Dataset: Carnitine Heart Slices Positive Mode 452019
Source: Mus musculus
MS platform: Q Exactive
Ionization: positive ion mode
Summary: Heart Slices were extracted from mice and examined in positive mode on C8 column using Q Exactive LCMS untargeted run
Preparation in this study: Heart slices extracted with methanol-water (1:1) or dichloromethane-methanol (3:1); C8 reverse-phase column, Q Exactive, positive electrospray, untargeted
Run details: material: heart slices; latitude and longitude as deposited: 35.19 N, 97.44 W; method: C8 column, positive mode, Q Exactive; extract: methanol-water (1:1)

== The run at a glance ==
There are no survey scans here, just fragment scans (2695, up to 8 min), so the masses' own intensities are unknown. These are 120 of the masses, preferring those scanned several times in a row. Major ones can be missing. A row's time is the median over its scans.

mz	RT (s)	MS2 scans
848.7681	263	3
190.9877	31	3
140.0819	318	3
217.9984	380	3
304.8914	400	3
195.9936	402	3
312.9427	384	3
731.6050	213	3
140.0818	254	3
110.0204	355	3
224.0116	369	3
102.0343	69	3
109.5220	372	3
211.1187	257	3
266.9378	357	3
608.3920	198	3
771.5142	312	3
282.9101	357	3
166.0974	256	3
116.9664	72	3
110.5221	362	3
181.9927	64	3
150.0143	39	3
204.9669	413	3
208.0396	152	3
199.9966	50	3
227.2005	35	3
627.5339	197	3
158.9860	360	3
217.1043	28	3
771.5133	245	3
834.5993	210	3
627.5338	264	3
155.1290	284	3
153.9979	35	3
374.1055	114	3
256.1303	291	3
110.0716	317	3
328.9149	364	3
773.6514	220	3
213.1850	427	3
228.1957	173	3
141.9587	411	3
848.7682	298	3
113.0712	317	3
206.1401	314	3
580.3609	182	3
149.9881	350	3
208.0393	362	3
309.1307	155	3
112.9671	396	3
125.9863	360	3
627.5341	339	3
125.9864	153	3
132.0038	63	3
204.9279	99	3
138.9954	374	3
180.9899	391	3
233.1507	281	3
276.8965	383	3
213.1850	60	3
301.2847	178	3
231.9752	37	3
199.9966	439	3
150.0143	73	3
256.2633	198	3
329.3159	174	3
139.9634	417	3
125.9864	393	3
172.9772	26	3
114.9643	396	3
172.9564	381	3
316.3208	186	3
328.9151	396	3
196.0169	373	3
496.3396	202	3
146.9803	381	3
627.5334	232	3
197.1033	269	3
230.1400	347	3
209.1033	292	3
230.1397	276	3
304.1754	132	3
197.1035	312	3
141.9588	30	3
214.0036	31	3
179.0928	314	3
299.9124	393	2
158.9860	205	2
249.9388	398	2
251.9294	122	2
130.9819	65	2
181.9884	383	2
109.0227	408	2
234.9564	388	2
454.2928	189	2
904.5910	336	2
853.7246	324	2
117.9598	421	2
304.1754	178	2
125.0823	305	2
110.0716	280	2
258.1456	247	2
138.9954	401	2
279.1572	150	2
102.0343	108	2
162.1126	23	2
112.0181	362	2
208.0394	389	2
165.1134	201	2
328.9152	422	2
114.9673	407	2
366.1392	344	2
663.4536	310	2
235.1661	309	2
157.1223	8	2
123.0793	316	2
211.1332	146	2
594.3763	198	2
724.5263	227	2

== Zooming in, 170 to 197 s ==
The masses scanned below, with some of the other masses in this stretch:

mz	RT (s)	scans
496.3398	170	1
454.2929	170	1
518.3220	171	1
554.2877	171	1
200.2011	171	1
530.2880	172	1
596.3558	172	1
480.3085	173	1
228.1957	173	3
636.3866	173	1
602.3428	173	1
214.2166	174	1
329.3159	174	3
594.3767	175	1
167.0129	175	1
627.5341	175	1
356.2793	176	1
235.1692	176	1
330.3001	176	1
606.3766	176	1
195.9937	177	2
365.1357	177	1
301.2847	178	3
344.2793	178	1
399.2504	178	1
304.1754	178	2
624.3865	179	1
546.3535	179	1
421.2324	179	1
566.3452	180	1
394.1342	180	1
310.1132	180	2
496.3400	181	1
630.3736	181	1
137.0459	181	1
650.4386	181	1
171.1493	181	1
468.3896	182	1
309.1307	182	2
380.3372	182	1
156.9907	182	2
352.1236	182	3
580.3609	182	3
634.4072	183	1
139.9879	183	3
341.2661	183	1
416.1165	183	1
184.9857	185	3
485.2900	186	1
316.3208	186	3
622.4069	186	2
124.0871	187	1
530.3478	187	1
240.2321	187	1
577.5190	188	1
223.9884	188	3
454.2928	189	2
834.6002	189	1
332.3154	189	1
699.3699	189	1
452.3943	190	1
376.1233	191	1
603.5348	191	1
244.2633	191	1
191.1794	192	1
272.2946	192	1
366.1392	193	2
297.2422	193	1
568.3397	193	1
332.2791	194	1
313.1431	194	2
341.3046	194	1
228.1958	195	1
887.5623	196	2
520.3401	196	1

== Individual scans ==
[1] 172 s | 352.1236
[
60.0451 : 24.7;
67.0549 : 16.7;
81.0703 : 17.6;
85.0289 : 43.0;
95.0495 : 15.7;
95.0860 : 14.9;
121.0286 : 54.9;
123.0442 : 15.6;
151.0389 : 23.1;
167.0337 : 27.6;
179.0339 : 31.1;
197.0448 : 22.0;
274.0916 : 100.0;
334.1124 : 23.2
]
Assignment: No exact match. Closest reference: Aceneuramic acid, CC(=O)NC(C(O)CC(=O)C(=O)O)C(O)C(O)C(O)CO ([M+H]+ 310.1133), shifted by +42.0106 (+C2H2O). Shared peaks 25, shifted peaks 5. Ion C13H22NO10+, neutral C13H21NO10. The scaffold is a hypothesis.

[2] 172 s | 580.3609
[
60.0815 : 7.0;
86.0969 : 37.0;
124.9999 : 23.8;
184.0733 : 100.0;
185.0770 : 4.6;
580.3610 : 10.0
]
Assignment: Likely formula C28H54NO9P ([M+H]+, ion C28H55NO9P+). Likely class: Glycerophospholipids.

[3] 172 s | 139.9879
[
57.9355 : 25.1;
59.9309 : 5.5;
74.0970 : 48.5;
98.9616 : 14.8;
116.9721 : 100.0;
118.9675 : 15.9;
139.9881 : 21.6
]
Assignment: Reads as inorganic or metal-containing ion.

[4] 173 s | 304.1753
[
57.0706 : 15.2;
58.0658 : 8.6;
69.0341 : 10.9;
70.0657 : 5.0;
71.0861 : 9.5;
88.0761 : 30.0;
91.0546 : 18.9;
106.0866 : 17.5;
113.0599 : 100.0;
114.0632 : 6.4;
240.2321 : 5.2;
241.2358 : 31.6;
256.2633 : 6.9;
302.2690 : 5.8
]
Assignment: Ion formula C14H26NO6+; adduct and structure open.

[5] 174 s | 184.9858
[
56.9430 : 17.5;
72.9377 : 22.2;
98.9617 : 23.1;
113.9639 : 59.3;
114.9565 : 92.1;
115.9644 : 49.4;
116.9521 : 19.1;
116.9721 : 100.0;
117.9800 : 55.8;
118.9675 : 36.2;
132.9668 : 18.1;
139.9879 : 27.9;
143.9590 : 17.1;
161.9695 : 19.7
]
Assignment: Reads as inorganic or metal-containing ion.

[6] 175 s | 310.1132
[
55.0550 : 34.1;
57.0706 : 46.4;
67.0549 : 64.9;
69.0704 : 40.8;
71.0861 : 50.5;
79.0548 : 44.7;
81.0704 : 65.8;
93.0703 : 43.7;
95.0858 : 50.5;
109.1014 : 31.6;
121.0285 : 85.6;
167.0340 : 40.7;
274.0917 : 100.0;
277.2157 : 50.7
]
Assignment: [M+H]+ of C11H19NO9; best candidate, uncertain: N-acetylneuraminate, CC(=O)NC1C(O)CC(O)(C(=O)O)OC1C(O)C(O)CO.
Possible structures for C11H19NO9 [M+H]+ (probability):
- N-acetylneuraminate, CC(=O)NC1C(O)CC(O)(C(=O)O)OC1C(O)C(O)CO: 0.51
- Aceneuramic acid, CC(=O)NC(C(O)CC(=O)C(=O)O)C(O)C(O)C(O)CO: 0.11
- CC(=O)NC(C(O)C(O)CO)C1OC(O)(C(=O)O)CC1O: 0.09
- CC(=O)NC1C(C(=O)O)OC(C(O)C(O)CO)C(O)C1O: 0.04
- CC(=O)NC1C(O)CC(O)(C(=O)O)OC(C(O)CO)C1O: 0.03
- something else: 0.22

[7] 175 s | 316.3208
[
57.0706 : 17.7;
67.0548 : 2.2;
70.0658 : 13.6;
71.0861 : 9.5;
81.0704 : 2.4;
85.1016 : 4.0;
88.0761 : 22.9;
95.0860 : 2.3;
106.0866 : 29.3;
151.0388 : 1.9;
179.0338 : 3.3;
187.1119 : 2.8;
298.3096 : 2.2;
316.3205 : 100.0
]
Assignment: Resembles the [M+H]+ spectrum of Lauryldiethanolamine (CCCCCCCCCCCCN(CCO)CCO, m/z 274.2741); the precursor differs by +C3H6. (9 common, 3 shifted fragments) Likely C19H41NO2, observed as [M+H]+. The formula is firmer than the structure.

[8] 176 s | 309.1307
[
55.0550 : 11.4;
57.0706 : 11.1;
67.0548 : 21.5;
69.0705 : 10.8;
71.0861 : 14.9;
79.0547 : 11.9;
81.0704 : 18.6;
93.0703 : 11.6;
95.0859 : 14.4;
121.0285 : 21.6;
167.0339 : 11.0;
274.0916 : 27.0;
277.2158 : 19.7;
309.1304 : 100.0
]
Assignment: Ion formula probably C11H21N2O8+. This spectrum alone may not be enough to confirm it.
Possible structures for C11H20N2O8 [M+H]+ (probability):
- NC(=O)CCC(NCC(=O)C(O)C(O)C(O)CO)C(=O)O: 0.30
- something else: 0.70

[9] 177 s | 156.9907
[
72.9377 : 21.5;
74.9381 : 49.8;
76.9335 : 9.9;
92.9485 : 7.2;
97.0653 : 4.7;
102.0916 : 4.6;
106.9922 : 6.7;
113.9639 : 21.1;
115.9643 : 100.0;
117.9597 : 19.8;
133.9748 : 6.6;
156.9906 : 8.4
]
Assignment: Reads as inorganic or metal-containing ion. This scan alone may not settle the call.

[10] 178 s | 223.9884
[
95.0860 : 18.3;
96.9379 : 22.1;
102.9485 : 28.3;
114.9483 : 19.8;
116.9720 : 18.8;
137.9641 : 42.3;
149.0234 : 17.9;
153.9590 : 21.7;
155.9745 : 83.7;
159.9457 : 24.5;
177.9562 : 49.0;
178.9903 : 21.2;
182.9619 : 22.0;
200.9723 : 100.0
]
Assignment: Reads as inorganic or metal-containing ion.

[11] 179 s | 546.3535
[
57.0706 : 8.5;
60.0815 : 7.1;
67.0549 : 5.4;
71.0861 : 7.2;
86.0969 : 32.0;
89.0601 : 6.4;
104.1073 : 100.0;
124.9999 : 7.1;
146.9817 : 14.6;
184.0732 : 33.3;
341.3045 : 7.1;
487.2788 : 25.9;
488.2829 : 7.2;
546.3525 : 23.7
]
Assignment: [M+Na]+ of C26H54NO7P. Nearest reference: LPC 18:0; the fit is partial.

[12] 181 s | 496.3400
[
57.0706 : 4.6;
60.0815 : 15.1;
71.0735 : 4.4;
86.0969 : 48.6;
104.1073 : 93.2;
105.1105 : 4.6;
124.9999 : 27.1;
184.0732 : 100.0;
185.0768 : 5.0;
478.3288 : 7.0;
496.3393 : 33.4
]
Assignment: Level 3: LPC 16:0 | C24H50NO7P | [M+H]+. The spectrum gives chain length, not branching or attachment site.

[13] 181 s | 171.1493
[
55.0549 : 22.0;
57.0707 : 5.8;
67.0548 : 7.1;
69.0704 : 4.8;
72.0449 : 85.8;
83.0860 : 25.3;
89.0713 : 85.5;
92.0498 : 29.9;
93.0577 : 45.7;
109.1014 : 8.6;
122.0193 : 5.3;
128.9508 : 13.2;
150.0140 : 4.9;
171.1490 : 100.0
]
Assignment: Likely formula C9H18N2O ([M+H]+, ion C9H19N2O+).
Possible structures for C9H18N2O [M+H]+ (probability):
- 3-Cyclohexyl-1,1-dimethylurea, CN(C)C(=O)NC1CCCCC1: 0.35
- something else: 0.65

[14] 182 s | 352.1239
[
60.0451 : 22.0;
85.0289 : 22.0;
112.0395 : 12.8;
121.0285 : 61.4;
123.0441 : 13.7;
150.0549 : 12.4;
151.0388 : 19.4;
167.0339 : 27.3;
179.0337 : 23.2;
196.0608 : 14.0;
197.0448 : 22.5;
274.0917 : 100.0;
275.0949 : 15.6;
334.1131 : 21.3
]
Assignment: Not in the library, but it fragments like Aceneuramic acid (CC(=O)NC(C(O)CC(=O)C(=O)O)C(O)C(O)C(O)CO) offset by +42.0106 = +C2H2O. 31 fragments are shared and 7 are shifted. So [M+H]+ of C13H21NO10. Most simply an acetyl group added, position undetermined. The scaffold is a hypothesis.

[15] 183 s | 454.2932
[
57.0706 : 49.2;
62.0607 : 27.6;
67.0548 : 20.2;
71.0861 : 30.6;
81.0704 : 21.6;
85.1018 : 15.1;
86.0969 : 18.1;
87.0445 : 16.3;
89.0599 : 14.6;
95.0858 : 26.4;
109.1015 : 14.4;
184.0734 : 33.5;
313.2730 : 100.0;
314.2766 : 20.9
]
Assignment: Ion formula C21H45NO7P+; adduct and structure open. Likely class: Glycerophospholipids.

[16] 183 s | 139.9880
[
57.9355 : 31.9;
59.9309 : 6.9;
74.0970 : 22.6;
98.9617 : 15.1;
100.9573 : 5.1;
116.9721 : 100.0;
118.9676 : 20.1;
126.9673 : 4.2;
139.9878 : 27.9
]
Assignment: Reads as inorganic or metal-containing ion.

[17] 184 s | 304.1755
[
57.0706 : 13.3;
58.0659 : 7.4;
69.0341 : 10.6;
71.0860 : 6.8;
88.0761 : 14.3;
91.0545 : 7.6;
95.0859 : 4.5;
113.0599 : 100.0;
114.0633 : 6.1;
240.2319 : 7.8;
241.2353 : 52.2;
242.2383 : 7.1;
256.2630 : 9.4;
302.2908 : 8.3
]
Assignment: [M+NH4]+ of C14H22O6; best candidate, uncertain: C=C(C)C(=O)OCCOCCOCCOC(=O)C(=C)C. This scan alone may not settle the call.
Possible structures for C14H22O6 [M+NH4]+ (probability):
- C=C(C)C(=O)OCCOCCOCCOC(=O)C(=C)C: 0.61
- something else: 0.39

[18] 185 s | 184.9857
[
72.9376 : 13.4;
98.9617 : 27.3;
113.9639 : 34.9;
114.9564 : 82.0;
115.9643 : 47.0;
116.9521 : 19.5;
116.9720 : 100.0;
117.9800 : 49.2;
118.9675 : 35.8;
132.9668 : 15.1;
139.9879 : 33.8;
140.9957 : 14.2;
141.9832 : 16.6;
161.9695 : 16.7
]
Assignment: Reads as inorganic or metal-containing ion.

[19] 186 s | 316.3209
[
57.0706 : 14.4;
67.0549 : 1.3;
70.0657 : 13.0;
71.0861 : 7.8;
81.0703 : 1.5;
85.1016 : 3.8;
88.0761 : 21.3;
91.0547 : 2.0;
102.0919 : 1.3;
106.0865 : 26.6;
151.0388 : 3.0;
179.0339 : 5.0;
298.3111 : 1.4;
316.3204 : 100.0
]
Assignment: Ion formula C19H42NO2+; adduct and structure open.

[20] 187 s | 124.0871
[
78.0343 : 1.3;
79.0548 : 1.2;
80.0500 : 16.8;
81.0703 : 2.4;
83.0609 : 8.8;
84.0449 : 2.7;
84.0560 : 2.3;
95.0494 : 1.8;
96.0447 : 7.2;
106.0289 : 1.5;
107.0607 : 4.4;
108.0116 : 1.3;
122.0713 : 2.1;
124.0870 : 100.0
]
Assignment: Ion formula C6H10N3+; adduct and structure open.

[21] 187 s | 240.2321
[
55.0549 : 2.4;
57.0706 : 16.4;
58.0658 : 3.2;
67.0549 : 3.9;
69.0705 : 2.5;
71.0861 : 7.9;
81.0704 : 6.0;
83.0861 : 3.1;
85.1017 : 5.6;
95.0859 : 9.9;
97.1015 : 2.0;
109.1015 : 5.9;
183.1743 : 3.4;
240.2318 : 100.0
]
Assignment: Likely formula C15H29NO ([M+H]+, ion C15H30NO+).

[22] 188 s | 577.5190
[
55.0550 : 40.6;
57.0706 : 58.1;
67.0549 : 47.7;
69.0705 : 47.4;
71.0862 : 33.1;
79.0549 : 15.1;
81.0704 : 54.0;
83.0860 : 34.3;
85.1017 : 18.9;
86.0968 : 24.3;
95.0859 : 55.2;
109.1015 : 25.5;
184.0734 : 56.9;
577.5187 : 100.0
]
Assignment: Low-mass fragments fit 95.0859 C7H11+, 81.0704 C6H9+, 69.0705 C5H9+, 67.0549 C5H7+, 57.0706 C4H9+.

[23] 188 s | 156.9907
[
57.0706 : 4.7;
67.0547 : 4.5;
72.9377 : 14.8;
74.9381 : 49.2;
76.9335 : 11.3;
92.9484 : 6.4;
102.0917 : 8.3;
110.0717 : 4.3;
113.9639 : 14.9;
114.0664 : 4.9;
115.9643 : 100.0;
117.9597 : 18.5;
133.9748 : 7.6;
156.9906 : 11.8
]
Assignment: Reads as inorganic or metal-containing ion. This scan alone may not settle the call.

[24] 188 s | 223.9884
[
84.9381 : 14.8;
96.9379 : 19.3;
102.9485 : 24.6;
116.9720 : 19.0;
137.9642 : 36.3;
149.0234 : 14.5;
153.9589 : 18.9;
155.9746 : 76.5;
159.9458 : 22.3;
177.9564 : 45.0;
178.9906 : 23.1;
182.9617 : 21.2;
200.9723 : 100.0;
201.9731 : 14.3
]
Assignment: Reads as inorganic or metal-containing ion.

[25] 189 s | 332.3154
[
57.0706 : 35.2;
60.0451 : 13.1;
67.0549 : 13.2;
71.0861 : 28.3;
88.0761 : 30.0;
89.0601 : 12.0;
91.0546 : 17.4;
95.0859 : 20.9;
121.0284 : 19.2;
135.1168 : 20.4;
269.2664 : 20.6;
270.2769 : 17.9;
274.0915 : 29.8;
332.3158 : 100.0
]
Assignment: Ion formula probably C19H42NO3+.

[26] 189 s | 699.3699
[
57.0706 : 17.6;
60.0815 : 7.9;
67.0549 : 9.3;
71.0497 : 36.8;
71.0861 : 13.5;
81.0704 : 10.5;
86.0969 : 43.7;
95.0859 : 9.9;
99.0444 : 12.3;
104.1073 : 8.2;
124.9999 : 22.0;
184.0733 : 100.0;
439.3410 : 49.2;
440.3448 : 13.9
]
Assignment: Low-mass fragments fit 99.0444 C5H7O2+, 86.0969 C5H12N+, 71.0861 C5H11+, 71.0497 C4H7O+, 57.0706 C4H9+.

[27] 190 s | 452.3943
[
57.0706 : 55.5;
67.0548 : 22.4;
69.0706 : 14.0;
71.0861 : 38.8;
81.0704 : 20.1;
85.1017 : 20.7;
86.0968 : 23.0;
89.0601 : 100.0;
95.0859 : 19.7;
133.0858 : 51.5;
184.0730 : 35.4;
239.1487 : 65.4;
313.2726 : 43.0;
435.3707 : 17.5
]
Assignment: Mass differences fit NH3 to 435.3707. Low-mass fragments fit 89.0601 C4H9O2+, 86.0968 C5H12N+, 71.0861 C5H11+, 67.0548 C5H7+, 57.0706 C4H9+. Possible markers: 89.0601 (polyethylene glycol unit).

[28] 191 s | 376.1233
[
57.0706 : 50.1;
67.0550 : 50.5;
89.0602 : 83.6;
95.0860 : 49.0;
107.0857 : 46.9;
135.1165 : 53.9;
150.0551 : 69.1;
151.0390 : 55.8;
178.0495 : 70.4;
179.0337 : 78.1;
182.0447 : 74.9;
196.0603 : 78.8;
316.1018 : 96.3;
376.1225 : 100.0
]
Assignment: Mass differences fit C6H12O6 to 196.0603. Low-mass fragments fit 135.1165 C10H15+, 95.0860 C7H11+, 89.0602 C4H9O2+, 67.0550 C5H7+, 57.0706 C4H9+. Possible markers: 89.0602 (polyethylene glycol unit).

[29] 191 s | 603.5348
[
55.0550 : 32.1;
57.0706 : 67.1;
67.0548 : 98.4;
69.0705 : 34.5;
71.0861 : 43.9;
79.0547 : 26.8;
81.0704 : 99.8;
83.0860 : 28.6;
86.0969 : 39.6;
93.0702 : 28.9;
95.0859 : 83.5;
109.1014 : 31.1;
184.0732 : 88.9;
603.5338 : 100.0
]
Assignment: Low-mass fragments fit 95.0859 C7H11+, 81.0704 C6H9+, 71.0861 C5H11+, 67.0548 C5H7+, 57.0706 C4H9+.

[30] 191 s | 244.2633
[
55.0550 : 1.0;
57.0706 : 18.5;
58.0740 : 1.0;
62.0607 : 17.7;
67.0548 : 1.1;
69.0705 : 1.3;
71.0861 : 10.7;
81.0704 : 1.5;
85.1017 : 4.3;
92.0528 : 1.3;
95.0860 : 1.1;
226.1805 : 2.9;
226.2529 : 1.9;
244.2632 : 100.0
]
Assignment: Likely formula C15H33NO ([M+H]+, ion C15H34NO+).
Possible structures for C15H33NO [M+H]+ (probability):
- 2-(tridecan-2-ylamino)ethanol, CCCCCCCCCCCC(C)NCCO: 0.15
- something else: 0.85

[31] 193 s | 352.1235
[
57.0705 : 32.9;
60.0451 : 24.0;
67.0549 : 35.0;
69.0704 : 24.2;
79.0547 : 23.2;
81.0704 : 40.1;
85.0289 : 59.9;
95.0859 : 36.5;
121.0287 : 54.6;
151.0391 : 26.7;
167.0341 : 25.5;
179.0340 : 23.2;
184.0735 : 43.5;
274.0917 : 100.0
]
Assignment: Level 4: C13H22NO10+.

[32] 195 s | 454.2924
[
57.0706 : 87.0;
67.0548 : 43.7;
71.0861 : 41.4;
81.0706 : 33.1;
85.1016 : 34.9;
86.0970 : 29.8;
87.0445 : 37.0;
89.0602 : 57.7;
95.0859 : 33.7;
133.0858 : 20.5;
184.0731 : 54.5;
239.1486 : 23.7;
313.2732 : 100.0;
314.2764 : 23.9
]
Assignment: Ion formula C21H45NO7P+; adduct and structure open.

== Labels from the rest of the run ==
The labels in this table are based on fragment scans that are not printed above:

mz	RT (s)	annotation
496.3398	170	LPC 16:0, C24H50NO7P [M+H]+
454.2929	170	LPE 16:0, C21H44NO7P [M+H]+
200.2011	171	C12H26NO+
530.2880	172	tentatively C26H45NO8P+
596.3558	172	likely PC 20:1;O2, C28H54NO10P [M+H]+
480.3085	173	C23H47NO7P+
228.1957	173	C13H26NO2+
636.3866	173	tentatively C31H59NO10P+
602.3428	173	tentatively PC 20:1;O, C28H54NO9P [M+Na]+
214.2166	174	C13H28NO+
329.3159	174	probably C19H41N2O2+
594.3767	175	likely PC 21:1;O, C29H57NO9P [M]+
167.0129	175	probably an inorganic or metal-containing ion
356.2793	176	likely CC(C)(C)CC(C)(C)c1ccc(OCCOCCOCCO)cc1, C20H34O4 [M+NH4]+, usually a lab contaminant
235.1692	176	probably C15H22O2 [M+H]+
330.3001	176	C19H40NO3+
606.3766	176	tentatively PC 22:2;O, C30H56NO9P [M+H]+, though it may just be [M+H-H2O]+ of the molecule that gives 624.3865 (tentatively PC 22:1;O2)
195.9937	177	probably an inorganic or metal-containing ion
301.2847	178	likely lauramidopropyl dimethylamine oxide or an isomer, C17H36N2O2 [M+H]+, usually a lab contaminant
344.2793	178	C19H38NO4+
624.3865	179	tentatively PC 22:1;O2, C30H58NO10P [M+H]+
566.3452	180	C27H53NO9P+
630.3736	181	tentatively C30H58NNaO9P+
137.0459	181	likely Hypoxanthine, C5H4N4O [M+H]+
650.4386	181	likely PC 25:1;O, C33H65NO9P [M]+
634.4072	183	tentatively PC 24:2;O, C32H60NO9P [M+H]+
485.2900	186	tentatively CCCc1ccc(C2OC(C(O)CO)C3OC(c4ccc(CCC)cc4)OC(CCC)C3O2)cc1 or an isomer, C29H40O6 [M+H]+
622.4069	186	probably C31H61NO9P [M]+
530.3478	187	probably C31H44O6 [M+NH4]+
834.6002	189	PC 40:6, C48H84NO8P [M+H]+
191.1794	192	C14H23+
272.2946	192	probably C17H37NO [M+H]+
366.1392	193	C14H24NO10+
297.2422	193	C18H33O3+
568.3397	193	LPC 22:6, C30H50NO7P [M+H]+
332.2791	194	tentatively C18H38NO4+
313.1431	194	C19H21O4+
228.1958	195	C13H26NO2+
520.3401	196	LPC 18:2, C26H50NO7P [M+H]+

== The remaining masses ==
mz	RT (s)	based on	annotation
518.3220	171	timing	probably [M+Na]+ of the molecule that gives 496.3398 (LPC 16:0)
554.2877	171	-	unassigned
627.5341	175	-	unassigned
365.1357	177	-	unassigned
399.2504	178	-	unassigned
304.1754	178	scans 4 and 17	tentatively C=C(C)C(=O)OCCOCCOCCOC(=O)C(=C)C, C14H22O6 [M+NH4]+, usually a lab contaminant
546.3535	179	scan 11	tentatively LPC 18:0 or an isomer, C26H54NO7P [M+Na]+
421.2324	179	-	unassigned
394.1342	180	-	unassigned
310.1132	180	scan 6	tentatively N-acetylneuraminate, C11H19NO9 [M+H]+
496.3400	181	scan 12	LPC 16:0, C24H50NO7P [M+H]+
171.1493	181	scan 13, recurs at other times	probably C9H18N2O [M+H]+ (perhaps background, or a peak's tail)
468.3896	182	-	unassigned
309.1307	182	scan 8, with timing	tentatively C11H21N2O8+, though it may just be [M+Na]+ of the molecule that gives 304.1754 (tentatively C=C(C)C(=O)OCCOCCOCCOC(=O)C(=C)C), usually a lab contaminant
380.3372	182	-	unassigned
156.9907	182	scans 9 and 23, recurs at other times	probably an inorganic or metal-containing ion (perhaps background, or a peak's tail)
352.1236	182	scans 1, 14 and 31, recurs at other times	probably C13H21NO10 [M+H]+ (perhaps background, or a peak's tail)
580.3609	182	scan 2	probably C28H54NO9P [M+H]+
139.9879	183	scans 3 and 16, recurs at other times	probably an inorganic or metal-containing ion (perhaps background, or a peak's tail)
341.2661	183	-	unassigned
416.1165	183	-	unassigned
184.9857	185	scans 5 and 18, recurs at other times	probably an inorganic or metal-containing ion (perhaps background, or a peak's tail)
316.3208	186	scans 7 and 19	probably C19H41NO2 [M+H]+
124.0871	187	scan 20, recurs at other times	C6H10N3+ (perhaps background, or a peak's tail)
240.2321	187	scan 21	probably C15H29NO [M+H]+
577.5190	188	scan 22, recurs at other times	unassigned (perhaps background, or a peak's tail)
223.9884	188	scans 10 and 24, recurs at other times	probably an inorganic or metal-containing ion (perhaps background, or a peak's tail)
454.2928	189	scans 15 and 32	C21H45NO7P+
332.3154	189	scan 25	tentatively C19H42NO3+
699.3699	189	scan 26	unassigned
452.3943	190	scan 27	unassigned
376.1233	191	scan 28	unassigned
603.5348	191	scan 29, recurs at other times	unassigned (perhaps background, or a peak's tail)
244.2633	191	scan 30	probably C15H33NO [M+H]+
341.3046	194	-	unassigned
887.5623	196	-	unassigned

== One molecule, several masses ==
- At 170 s, 2 masses probably come from one molecule, LPC 16:0 (C24H50NO7P): 496.3398 [M+H]+ and 518.3220 [M+Na]+.